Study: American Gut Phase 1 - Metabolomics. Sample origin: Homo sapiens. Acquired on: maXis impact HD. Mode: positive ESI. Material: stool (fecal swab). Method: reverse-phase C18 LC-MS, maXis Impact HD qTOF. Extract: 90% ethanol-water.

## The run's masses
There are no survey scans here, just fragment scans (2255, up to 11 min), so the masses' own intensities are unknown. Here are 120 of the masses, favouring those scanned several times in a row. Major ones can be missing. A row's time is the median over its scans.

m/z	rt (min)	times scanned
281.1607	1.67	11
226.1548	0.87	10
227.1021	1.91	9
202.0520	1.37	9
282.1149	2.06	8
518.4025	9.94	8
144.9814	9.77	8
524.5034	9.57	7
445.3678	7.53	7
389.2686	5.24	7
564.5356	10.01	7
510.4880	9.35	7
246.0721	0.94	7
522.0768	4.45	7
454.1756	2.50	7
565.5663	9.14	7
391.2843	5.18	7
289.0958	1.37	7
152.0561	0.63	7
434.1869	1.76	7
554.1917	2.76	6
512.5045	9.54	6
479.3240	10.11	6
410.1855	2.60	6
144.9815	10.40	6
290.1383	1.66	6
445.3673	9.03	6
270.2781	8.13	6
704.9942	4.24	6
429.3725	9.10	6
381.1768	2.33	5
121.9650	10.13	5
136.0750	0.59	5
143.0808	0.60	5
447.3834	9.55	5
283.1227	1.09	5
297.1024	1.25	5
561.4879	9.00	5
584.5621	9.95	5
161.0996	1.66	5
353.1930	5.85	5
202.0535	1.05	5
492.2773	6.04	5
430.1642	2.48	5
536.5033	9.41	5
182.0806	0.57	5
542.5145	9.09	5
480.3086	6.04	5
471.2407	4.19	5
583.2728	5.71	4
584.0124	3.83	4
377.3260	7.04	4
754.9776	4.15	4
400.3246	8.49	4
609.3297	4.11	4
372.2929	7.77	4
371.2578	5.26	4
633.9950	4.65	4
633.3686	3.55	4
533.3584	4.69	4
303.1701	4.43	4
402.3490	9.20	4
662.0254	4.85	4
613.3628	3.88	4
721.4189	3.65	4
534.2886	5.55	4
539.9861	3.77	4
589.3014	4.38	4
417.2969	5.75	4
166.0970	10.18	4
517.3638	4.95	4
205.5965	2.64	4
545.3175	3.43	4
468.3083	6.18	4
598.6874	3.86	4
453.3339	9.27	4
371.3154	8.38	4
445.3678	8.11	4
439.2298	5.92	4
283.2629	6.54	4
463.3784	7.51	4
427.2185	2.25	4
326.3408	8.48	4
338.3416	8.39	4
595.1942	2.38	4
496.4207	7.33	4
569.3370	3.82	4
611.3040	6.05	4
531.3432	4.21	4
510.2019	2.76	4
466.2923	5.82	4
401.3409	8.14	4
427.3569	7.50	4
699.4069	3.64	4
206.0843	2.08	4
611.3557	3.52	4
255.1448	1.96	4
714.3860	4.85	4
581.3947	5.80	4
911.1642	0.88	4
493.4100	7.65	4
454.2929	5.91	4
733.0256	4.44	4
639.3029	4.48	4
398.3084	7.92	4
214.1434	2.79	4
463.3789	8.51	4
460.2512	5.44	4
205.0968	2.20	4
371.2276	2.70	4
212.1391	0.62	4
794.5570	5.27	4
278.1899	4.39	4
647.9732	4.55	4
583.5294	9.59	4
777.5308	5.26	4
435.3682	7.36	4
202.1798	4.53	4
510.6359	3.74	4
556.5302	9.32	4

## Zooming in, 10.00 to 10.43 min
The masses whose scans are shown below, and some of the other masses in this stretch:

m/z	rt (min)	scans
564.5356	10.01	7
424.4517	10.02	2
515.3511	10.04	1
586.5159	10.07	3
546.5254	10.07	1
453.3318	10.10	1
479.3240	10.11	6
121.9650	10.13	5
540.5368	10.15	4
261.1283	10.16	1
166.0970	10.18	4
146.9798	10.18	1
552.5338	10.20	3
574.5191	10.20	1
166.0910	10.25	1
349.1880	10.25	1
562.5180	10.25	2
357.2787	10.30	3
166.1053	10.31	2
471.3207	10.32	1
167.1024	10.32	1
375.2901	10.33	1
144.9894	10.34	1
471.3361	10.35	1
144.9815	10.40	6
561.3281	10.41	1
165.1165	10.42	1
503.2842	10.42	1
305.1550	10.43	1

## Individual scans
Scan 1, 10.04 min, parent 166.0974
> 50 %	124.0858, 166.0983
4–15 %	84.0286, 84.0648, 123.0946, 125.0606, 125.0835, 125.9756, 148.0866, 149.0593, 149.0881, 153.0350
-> Ion C8H12N3O+, likely [M+H]+ of C8H11N3O; structure open. Confidence 0.74.
Peak assignments: 124.0858 C6H10N3+ loss of C2H2O; 148.0866 C8H10N3+ loss of H2O; 166.0983 precursor
Structure candidates for C8H11N3O [M+H]+, most likely first: CC(=O)Nc1cc(C)cc(N)n1 (in silico): 7%; CC(=O)Nc1ccc(C)c(N)n1 (in silico): 4%; CC(=O)Nc1nc(N)ccc1C (in silico): 3%; something else: 86%

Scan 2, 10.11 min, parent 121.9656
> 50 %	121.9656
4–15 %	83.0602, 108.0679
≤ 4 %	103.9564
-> Reads as inorganic or metal-containing ion. This scan alone may not settle the call. Confidence 0.56.

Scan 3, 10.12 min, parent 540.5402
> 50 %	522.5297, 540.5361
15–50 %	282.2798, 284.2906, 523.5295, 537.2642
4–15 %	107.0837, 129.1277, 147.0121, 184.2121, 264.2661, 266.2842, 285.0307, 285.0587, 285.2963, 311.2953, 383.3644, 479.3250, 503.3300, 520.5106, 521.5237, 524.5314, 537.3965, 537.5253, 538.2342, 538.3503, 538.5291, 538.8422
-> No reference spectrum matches. No formula scored well. Precursor loses H2O to 522.5297. Low-mass fragments fit 129.1277 C8H17O+.

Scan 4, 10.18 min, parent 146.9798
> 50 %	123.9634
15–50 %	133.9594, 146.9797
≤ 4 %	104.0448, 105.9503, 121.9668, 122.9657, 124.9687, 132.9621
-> Reads as inorganic or metal-containing ion. Confidence 0.80.

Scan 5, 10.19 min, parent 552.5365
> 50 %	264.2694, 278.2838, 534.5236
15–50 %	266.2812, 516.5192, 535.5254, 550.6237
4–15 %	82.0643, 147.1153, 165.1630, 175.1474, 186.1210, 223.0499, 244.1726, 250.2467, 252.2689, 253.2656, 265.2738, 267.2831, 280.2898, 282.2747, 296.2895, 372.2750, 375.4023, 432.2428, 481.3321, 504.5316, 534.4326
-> Ion C35H70NO3+, likely [M+H]+ of C35H69NO3; structure open. Confidence 0.81. Likely class: Sphingolipids. This scan alone may not settle the call.
Peak assignments: 82.0643 C5H8N+; 165.1630 C12H21+; 175.1474 C13H19+; 252.2689 C17H34N+; 264.2694 C18H34N+; 278.2838 C19H36N+; 534.5236 C35H68NO2+ loss of H2O

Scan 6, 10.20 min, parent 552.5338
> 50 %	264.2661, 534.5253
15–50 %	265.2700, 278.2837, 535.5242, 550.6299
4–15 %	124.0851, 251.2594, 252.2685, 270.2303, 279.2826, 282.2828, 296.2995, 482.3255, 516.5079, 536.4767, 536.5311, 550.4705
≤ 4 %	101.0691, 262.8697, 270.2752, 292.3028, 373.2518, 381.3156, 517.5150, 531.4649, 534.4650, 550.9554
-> Ion C35H70NO3+, likely [M+H]+ of C35H69NO3; structure open. Confidence 0.87. Likely class: Sphingolipids. This scan alone may not settle the call.
Peak assignments: 252.2685 C17H34N+; 264.2661 C18H34N+; 278.2837 C19H36N+; 534.5253 C35H68NO2+ loss of H2O

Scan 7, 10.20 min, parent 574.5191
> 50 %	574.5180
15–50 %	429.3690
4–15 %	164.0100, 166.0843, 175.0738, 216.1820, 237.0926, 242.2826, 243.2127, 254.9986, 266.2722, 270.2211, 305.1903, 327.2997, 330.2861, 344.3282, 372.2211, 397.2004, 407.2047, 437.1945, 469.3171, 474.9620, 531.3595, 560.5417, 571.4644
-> Elutes with scan 5, and together they fit one molecule, C35H69NO3, as [M+H]+ there and [M+Na]+ here. So this ion is probably C35H69NNaO3+.

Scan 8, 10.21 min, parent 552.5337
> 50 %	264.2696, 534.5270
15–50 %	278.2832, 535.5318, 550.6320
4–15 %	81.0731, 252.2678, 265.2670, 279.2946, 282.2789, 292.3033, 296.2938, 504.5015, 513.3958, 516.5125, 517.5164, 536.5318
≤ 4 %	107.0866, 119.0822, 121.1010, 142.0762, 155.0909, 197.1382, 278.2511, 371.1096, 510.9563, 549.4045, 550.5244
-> Cer 35:1;O2, C35H69NO3, [M+H]+; ceramide by its class-specific fragments. Only the total of carbons and double bonds is known.
Peak assignments: 252.2678 C17H34N+; 264.2696 C18H34N+; 278.2832 C19H36N+; 282.2789 C18H36NO+; 296.2938 C19H38NO+; 516.5125 C35H66NO+ loss of 2 H2O

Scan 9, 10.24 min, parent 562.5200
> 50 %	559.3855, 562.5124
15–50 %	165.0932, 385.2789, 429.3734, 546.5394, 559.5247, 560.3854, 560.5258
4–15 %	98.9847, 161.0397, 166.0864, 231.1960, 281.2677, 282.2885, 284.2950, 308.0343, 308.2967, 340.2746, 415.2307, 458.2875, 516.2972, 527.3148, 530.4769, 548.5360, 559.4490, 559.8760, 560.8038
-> Ion formula probably C36H68NO3+. This scan alone may not settle the call.

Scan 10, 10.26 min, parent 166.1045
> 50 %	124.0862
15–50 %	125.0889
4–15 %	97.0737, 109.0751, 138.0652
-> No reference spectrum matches. No formula scored well.

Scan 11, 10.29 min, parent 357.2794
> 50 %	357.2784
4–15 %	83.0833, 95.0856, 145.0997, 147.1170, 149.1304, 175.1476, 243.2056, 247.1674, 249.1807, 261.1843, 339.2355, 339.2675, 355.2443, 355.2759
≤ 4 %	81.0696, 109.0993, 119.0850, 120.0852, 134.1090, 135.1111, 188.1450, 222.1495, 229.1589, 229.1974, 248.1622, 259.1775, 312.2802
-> The ion is C24H37O2+.

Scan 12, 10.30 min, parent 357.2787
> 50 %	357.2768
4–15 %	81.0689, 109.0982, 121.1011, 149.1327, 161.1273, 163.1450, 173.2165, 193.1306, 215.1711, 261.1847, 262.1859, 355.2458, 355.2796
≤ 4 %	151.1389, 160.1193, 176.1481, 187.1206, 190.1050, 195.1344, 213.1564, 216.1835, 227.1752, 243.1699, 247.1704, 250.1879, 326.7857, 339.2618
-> Ion formula probably C24H37O2+.

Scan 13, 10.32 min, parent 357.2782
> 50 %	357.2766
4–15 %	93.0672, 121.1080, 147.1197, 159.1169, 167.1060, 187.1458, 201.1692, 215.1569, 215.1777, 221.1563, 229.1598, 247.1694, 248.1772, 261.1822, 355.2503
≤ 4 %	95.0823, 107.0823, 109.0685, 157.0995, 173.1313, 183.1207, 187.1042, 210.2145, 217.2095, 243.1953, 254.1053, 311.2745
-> Ion formula probably C24H37O2+.

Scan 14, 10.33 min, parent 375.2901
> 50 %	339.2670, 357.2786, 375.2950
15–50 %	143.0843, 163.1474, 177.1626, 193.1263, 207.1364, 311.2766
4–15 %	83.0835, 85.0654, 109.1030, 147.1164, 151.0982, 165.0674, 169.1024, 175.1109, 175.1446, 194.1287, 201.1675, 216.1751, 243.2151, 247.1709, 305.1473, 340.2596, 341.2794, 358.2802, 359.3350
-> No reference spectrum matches. No formula scored well. Precursor loses H2O to 357.2786, 2 H2O to 339.2670. Low-mass fragments fit 163.1474 C12H19+, 147.1164 C11H15+, 85.0654 C5H9O+.

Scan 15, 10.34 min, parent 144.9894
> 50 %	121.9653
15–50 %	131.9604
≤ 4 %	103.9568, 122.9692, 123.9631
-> Reads as inorganic or metal-containing ion. Confidence 0.80.

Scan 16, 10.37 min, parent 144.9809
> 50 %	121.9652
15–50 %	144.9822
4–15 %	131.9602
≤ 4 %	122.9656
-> Reads as inorganic or metal-containing ion. Confidence 0.80.

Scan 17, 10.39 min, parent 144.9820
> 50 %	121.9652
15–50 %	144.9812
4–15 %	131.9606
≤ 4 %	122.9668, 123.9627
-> Reads as inorganic or metal-containing ion. Confidence 0.80.

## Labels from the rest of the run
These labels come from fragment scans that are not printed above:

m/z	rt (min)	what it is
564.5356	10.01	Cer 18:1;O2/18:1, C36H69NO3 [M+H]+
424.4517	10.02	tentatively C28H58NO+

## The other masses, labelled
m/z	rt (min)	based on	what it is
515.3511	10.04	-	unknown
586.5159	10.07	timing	probably [M+Na]+ of the molecule that gives 564.5356 (Cer 18:1;O2/18:1)
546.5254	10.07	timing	probably [M+H-H2O]+ of the molecule that gives 564.5356 (Cer 18:1;O2/18:1)
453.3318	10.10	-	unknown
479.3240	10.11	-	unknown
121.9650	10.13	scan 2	probably an inorganic or metal-containing ion
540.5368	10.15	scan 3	unknown
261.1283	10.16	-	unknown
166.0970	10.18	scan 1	probably C8H11N3O [M+H]+
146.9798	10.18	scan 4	probably an inorganic or metal-containing ion
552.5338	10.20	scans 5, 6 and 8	Cer 35:1;O2, C35H69NO3 [M+H]+
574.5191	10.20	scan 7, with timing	probably [M+Na]+ of the molecule that gives 552.5338 (Cer 35:1;O2)
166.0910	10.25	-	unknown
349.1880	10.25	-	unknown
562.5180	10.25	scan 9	tentatively C36H68NO3+
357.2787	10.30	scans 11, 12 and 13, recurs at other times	probably C24H37O2+ (perhaps background, or a peak's tail)
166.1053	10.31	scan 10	unknown
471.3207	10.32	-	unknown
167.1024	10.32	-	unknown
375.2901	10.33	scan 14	unknown
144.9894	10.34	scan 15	probably an inorganic or metal-containing ion
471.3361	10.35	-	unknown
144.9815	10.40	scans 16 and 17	probably an inorganic or metal-containing ion
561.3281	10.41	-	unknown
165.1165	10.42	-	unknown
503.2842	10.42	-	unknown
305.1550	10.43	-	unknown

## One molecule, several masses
- At 10.01 min, 3 masses probably come from one molecule, Cer 18:1;O2/18:1 (C36H69NO3): 564.5356 [M+H]+, 586.5159 [M+Na]+ and 546.5254 [M+H-H2O]+.
- At 10.20 min, 2 masses probably come from one molecule, Cer 35:1;O2 (C35H69NO3): 552.5338 [M+H]+ and 574.5191 [M+Na]+.